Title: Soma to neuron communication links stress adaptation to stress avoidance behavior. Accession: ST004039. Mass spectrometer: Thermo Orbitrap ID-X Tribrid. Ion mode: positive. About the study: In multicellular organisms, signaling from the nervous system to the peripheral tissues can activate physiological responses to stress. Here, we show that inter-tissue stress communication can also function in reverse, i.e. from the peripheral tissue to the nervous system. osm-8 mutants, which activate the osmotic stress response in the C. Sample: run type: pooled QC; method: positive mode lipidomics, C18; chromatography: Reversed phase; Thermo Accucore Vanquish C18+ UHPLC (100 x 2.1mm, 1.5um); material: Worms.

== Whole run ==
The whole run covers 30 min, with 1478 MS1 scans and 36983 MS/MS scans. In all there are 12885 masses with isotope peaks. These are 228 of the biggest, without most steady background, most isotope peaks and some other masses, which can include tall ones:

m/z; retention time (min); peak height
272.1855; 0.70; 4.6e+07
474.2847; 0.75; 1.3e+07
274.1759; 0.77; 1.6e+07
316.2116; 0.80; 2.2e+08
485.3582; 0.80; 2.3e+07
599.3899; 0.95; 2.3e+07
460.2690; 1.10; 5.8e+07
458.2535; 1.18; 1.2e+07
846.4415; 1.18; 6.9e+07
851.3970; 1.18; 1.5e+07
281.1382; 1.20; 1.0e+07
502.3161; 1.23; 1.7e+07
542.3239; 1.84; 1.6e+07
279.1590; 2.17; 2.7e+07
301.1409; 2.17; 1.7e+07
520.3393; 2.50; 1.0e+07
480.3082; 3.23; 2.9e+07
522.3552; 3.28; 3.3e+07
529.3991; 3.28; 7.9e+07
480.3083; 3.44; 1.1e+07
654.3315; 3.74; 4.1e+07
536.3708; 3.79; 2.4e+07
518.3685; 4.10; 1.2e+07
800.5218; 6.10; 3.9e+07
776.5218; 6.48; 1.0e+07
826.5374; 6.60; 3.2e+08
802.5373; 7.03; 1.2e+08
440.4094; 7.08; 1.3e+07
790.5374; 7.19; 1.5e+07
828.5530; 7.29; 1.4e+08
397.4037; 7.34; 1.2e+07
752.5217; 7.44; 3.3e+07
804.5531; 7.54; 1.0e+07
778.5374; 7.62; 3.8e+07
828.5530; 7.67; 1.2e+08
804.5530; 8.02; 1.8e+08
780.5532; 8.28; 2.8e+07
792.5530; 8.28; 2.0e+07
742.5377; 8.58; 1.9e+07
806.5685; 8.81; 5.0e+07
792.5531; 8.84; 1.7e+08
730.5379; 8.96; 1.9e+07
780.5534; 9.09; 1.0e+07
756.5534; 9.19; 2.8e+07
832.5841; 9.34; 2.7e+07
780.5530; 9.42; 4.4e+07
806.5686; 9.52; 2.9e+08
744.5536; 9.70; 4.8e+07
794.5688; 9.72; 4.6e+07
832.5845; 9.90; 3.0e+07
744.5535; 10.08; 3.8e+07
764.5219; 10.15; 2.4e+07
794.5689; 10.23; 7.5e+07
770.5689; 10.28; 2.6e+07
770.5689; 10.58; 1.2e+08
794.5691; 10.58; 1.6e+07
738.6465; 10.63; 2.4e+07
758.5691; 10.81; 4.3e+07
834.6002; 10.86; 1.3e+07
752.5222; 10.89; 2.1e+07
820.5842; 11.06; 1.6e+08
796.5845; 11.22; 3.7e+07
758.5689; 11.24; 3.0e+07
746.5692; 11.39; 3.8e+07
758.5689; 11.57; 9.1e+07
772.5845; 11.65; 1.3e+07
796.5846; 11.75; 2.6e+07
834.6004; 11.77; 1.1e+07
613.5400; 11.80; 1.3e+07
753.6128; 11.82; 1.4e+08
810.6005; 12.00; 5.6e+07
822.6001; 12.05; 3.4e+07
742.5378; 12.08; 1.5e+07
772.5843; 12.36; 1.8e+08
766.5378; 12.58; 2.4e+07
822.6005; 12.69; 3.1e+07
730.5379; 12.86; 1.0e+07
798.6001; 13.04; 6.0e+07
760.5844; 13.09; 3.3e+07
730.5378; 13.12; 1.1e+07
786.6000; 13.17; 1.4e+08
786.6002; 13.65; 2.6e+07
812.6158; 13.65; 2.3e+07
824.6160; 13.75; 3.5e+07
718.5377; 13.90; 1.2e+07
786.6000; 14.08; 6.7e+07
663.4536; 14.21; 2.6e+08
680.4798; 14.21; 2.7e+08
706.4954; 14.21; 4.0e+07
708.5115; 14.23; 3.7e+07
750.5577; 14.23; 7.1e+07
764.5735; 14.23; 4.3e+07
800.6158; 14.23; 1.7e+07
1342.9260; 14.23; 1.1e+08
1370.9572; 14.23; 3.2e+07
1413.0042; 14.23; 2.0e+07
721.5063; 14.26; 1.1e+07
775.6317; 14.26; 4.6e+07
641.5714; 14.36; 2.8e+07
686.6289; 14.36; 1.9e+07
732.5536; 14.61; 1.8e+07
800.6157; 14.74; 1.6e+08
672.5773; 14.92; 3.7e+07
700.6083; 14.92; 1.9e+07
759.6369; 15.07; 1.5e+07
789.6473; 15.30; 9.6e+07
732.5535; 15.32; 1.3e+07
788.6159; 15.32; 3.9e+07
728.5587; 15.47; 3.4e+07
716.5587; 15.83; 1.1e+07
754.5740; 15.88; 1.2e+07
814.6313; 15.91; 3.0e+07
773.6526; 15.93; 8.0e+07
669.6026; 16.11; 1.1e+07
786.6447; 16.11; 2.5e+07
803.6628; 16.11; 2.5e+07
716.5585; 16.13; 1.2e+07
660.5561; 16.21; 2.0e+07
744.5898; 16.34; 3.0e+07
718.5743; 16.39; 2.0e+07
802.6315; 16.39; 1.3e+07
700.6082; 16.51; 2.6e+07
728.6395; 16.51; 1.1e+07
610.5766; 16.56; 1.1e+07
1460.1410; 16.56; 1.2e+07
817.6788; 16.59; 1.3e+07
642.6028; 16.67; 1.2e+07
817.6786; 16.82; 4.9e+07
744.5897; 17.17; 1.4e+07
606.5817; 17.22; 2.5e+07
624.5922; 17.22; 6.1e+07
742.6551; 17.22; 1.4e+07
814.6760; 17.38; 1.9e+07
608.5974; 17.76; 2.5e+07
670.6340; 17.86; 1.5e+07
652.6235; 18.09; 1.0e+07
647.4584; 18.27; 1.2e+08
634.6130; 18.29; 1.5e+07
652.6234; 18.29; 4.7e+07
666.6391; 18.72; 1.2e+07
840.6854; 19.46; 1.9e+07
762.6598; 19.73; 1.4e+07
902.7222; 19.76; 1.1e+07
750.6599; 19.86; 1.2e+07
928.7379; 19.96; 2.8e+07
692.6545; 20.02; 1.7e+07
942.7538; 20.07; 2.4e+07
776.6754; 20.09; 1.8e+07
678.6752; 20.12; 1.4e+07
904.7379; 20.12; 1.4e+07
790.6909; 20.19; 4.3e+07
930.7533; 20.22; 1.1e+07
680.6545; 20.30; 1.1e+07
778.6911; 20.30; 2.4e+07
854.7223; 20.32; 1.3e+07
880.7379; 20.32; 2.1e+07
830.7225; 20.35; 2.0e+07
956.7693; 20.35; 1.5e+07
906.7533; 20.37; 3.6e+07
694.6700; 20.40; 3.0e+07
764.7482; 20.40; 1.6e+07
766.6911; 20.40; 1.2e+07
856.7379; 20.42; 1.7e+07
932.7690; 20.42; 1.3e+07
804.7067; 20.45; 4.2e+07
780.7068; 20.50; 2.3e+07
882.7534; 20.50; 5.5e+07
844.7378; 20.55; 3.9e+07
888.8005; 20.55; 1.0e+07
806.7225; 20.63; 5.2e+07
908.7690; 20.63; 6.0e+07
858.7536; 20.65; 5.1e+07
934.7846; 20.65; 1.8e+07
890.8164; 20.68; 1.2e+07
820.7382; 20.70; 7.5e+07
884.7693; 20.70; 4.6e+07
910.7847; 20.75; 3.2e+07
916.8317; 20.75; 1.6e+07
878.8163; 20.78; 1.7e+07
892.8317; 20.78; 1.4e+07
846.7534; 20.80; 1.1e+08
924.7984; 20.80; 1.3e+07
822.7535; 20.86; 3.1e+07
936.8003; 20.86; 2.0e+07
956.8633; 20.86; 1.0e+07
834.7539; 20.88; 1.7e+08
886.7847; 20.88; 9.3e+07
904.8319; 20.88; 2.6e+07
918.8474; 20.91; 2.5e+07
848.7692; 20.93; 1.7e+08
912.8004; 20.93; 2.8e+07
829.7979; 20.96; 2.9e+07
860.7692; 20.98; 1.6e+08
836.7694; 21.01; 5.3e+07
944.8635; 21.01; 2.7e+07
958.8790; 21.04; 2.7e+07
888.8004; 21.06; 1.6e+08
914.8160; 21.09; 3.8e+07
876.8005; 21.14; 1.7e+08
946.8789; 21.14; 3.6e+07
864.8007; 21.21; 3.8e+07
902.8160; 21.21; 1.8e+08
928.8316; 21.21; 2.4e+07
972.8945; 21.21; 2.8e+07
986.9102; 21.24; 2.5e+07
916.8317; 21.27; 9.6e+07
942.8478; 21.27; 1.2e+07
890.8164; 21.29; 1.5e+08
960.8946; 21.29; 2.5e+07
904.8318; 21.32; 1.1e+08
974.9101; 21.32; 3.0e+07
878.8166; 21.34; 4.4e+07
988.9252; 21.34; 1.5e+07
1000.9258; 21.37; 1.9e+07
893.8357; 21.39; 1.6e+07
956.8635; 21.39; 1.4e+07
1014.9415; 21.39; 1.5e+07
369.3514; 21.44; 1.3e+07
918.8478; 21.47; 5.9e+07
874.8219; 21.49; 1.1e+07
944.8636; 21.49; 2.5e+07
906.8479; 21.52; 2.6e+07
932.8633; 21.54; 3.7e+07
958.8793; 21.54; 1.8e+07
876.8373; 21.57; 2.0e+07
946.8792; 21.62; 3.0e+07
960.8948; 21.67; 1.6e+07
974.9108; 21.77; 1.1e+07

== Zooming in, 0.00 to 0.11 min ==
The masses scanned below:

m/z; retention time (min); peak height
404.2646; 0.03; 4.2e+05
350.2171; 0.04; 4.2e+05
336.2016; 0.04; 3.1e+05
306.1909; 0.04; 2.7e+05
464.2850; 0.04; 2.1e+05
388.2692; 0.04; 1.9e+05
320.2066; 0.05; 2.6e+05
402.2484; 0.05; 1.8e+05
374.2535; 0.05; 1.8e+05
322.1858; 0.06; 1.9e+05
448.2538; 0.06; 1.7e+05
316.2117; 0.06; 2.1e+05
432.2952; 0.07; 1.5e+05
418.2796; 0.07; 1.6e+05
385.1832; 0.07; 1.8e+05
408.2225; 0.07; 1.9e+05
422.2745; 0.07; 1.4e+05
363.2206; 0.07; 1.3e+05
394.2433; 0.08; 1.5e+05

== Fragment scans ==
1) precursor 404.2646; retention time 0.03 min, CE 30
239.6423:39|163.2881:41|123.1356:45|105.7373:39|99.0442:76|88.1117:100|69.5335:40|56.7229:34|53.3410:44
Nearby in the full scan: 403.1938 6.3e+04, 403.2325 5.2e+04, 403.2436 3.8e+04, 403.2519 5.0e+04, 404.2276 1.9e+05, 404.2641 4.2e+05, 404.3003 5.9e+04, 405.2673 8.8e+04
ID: Tentative composition C20H38NO7+. This scan alone may not settle the call. Much of the strong signal is not assigned to this ion.

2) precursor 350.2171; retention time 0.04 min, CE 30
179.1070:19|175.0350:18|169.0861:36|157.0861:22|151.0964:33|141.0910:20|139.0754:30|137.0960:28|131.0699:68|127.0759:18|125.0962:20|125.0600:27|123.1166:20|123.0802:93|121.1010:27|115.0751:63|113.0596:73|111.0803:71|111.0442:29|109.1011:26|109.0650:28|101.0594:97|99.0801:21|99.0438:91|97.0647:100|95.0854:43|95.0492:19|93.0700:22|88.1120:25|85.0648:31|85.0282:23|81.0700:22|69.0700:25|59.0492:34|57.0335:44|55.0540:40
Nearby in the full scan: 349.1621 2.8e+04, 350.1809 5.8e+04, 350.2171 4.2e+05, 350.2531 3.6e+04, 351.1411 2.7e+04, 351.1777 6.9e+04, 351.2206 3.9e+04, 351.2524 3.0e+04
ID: Ion formula C16H32NO7+; adduct and structure open.
Annotated peaks: m/z 55.0540 C4H7+; m/z 57.0335 C3H5O+; m/z 59.0492 C3H7O+; m/z 69.0700 C5H9+; m/z 81.0700 C6H9+; m/z 85.0282 C4H5O2+; m/z 85.0648 C5H9O+; m/z 93.0700 C7H9+; m/z 95.0492 C6H7O+; m/z 95.0854 C7H11+; m/z 97.0647 C6H9O+; m/z 99.0438 C5H7O2+; m/z 99.0801 C6H11O+; m/z 101.0594 C5H9O2+; m/z 109.0650 C7H9O+; m/z 109.1011 C8H13+; m/z 111.0442 C6H7O2+; m/z 111.0803 C7H11O+; m/z 113.0596 C6H9O2+; m/z 115.0751 C6H11O2+; m/z 121.1010 C9H13+; m/z 123.0802 C8H11O+; m/z 123.1166 C9H15+; m/z 125.0600 C7H9O2+; m/z 125.0962 C8H13O+; m/z 127.0759 C7H11O2+; m/z 131.0699 C6H11O3+; m/z 137.0960 C9H13O+; m/z 139.0754 C8H11O2+; m/z 141.0910 C8H13O2+; m/z 151.0964 C6H15O4+; m/z 157.0861 C8H13O3+; m/z 169.0861 C9H13O3+; m/z 179.1070 C11H15O2+

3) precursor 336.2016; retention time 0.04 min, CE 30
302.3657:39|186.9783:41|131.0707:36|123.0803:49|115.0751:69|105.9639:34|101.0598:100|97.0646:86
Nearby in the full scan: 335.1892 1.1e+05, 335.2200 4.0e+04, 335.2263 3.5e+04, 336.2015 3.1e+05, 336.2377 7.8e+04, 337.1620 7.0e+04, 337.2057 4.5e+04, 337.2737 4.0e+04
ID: Ion formula C15H30NO7+; adduct and structure open.
Annotated peaks: m/z 97.0646 C6H9O+; m/z 101.0598 C5H9O2+; m/z 115.0751 C6H11O2+; m/z 123.0803 C8H11O+; m/z 131.0707 C6H11O3+

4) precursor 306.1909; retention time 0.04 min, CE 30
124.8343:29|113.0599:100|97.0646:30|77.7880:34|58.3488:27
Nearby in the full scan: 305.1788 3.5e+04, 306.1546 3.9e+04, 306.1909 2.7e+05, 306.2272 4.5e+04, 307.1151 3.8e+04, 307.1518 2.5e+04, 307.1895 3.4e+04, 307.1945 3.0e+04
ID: Tentative composition C14H28NO6+.
Annotated peaks: m/z 97.0646 C6H9O+; m/z 113.0599 C6H9O2+

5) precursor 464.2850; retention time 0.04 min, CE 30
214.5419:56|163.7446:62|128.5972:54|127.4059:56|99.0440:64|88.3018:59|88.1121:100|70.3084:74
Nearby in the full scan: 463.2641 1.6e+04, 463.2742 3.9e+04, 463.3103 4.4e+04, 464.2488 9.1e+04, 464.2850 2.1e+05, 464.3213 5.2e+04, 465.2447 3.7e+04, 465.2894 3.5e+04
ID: Tentative composition C22H42NO9+. Another ion of the same compound would help confirm this. Much of the strong signal is not assigned to this ion.

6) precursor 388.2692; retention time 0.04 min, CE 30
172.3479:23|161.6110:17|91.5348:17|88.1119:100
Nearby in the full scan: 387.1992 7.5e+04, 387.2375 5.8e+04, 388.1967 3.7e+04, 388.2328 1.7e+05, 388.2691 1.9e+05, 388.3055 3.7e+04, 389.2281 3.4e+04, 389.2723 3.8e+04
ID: Tentative composition C20H38NO6+. This scan alone may not settle the call. The spectrum may be mixed.
Annotated peaks: m/z 88.1119 C5H14N+

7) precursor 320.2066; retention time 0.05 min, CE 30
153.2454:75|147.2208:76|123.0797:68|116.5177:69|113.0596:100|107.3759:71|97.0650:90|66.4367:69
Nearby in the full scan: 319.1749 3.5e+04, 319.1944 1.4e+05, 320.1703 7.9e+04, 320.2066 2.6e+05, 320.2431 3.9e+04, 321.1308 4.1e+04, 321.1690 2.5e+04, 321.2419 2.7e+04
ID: Ion formula C15H30NO6+; adduct and structure open. Much of the strong signal is not assigned to this ion.

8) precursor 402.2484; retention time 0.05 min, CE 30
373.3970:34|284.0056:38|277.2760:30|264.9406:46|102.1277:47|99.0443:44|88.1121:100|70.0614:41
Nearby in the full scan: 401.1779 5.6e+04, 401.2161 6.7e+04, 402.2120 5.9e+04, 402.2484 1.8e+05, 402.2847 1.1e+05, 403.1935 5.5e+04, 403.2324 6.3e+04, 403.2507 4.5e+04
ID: Tentative composition C20H36NO7+. Another ion of the same compound would help confirm this. The spectrum may be mixed.
Annotated peaks: m/z 88.1121 C5H14N+; m/z 99.0443 C5H7O2+; m/z 102.1277 C6H16N+

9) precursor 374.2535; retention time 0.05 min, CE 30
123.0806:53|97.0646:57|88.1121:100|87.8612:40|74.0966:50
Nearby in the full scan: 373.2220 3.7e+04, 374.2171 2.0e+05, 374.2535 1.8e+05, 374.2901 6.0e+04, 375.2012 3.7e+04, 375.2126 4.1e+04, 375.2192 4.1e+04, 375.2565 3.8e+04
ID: Tentative composition C19H36NO6+. The spectrum may be mixed.
Annotated peaks: m/z 74.0966 C4H12N+; m/z 88.1121 C5H14N+; m/z 97.0646 C6H9O+; m/z 123.0806 C8H11O+

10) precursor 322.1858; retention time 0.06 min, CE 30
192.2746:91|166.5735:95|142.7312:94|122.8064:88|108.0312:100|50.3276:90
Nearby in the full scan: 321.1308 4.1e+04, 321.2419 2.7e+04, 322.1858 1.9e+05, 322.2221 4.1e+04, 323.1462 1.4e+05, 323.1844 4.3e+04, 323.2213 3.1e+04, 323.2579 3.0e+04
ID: Ion formula C14H28NO7+; adduct and structure open. This scan alone may not settle the call. Much of the strong signal is not assigned to this ion.

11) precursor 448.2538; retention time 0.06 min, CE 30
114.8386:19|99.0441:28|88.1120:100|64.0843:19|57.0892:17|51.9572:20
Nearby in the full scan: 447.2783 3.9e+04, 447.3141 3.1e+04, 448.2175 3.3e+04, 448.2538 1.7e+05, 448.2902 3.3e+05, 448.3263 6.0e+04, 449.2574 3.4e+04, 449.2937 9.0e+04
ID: Small ions: 99.0441 C5H7O2+, 88.1120 C5H14N+. The spectrum may be mixed.

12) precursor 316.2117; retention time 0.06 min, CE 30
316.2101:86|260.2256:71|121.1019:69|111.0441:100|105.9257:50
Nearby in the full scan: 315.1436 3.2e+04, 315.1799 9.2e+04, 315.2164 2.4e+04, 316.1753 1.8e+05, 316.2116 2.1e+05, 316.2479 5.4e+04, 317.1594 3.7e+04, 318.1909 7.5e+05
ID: Tentative composition C16H30NO5+. The spectrum may be mixed.

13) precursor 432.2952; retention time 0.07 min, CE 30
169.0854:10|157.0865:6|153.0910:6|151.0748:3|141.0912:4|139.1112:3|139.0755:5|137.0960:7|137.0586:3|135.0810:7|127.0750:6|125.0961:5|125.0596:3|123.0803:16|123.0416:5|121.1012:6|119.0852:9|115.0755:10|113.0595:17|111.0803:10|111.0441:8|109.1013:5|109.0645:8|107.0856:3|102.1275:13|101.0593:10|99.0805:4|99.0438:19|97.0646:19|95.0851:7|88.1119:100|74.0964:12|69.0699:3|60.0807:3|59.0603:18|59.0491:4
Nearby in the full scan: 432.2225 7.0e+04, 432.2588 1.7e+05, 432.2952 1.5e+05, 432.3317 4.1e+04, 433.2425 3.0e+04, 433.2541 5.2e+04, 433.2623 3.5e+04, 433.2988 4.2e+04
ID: Tentative composition C22H42NO7+. This scan alone may not settle the call. The spectrum may be mixed.
Annotated peaks: m/z 74.0964 C4H12N+; m/z 88.1119 C5H14N+; m/z 95.0851 C7H11+; m/z 97.0646 C6H9O+; m/z 99.0438 C5H7O2+; m/z 99.0805 C6H11O+; m/z 101.0593 C5H9O2+; m/z 102.1275 C6H16N+; m/z 109.0645 C7H9O+; m/z 109.1013 C8H13+; m/z 111.0441 C6H7O2+; m/z 111.0803 C7H11O+; m/z 113.0595 C6H9O2+; m/z 115.0755 C6H11O2+; m/z 119.0852 C9H11+; m/z 121.1012 C9H13+; m/z 123.0803 C8H11O+; m/z 125.0961 C8H13O+; m/z 127.0750 C7H11O2+; m/z 135.0810 C9H11O+; m/z 137.0960 C9H13O+; m/z 139.0755 C8H11O2+; m/z 153.0910 C9H13O2+; m/z 157.0865 C8H13O3+; m/z 169.0854 C9H13O3+

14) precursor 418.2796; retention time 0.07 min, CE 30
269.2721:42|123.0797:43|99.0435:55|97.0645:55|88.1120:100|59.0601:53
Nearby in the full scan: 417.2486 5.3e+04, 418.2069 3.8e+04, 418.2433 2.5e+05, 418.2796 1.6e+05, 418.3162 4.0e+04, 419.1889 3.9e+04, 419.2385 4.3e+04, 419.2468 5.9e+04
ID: Tentative composition C21H40NO7+. This scan alone may not settle the call. The spectrum may be mixed.
Annotated peaks: m/z 88.1120 C5H14N+; m/z 97.0645 C6H9O+; m/z 99.0435 C5H7O2+; m/z 123.0797 C8H11O+

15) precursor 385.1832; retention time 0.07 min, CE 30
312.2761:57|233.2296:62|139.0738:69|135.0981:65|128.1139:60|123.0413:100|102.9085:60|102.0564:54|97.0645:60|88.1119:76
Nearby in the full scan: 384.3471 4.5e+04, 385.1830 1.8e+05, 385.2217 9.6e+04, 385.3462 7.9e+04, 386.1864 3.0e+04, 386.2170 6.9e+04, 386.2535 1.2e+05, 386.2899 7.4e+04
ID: Ion formula C17H30NaO8+; adduct and structure open. Another ion of the same compound would help confirm this. Much of the strong signal is not assigned to this ion. The spectrum may be mixed.

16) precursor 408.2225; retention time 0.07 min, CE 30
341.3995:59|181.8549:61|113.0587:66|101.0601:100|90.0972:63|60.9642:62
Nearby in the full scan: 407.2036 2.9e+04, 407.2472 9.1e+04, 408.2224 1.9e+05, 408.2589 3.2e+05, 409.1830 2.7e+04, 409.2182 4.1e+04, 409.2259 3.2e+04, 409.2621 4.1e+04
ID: Tentative composition C18H34NO9+. Another ion of the same compound would help confirm this. Much of the strong signal is not assigned to this ion. The spectrum may be mixed.

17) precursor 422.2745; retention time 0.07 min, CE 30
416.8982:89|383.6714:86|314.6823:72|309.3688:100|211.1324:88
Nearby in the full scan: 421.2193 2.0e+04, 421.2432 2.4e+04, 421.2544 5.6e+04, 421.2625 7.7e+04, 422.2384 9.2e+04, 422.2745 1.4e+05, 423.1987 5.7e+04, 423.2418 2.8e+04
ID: Ion formula C20H40NO8+; adduct and structure open. This scan alone may not settle the call. Much of the strong signal is not assigned to this ion.

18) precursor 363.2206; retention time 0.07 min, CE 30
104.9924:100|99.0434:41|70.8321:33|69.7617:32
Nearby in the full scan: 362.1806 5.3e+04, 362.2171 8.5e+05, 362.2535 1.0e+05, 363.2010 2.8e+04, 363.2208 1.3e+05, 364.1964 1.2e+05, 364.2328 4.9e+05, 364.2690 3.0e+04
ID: Ion formula C17H32NO7+; adduct and structure open. What was isolated is the M+1 isotope of that ion.

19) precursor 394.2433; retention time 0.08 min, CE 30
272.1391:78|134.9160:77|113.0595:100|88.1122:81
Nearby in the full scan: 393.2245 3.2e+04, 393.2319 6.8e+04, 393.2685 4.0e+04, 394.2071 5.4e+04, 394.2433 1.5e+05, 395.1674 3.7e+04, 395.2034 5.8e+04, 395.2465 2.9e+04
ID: Tentative composition C18H36NO8+. Another ion of the same compound would help confirm this.
Annotated peaks: m/z 88.1122 C5H14N+; m/z 113.0595 C6H9O2+

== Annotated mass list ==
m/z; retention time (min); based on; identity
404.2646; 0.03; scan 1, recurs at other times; tentatively C20H38NO7+ (the spectrum may be mixed) (perhaps background, or a peak's tail)
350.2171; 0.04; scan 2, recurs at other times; C16H32NO7+ (perhaps background, or a peak's tail)
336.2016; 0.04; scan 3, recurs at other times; C15H30NO7+ (perhaps background, or a peak's tail)
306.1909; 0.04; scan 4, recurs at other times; tentatively C14H28NO6+ (perhaps background, or a peak's tail)
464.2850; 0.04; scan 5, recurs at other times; tentatively C22H42NO9+ (the spectrum may be mixed) (perhaps background, or a peak's tail)
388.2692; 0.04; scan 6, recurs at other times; tentatively C20H38NO6+ (the spectrum may be mixed) (perhaps background, or a peak's tail)
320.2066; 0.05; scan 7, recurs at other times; probably C15H30NO6+ (the spectrum may be mixed) (perhaps background, or a peak's tail)
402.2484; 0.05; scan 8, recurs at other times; tentatively C20H36NO7+ (the spectrum may be mixed) (perhaps background, or a peak's tail)
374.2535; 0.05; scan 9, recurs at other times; tentatively C19H36NO6+ (the spectrum may be mixed) (perhaps background, or a peak's tail)
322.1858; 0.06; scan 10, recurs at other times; probably C14H28NO7+ (the spectrum may be mixed) (perhaps background, or a peak's tail)
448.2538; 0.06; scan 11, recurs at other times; unknown (perhaps background, or a peak's tail)
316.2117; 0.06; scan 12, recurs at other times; tentatively C16H30NO5+ (the spectrum may be mixed) (perhaps background, or a peak's tail)
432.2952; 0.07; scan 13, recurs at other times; tentatively C22H42NO7+ (the spectrum may be mixed) (perhaps background, or a peak's tail)
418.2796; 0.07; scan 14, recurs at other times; tentatively C21H40NO7+ (the spectrum may be mixed) (perhaps background, or a peak's tail)
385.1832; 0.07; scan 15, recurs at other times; probably C17H30NaO8+ (the spectrum may be mixed) (perhaps background, or a peak's tail)
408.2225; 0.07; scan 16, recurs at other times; tentatively C18H34NO9+ (the spectrum may be mixed) (perhaps background, or a peak's tail)
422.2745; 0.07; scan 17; probably C20H40NO8+ (the spectrum may be mixed)
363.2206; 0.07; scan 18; perhaps an isotope peak of C17H32NO7+
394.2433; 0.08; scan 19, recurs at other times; tentatively C18H36NO8+ (perhaps background, or a peak's tail)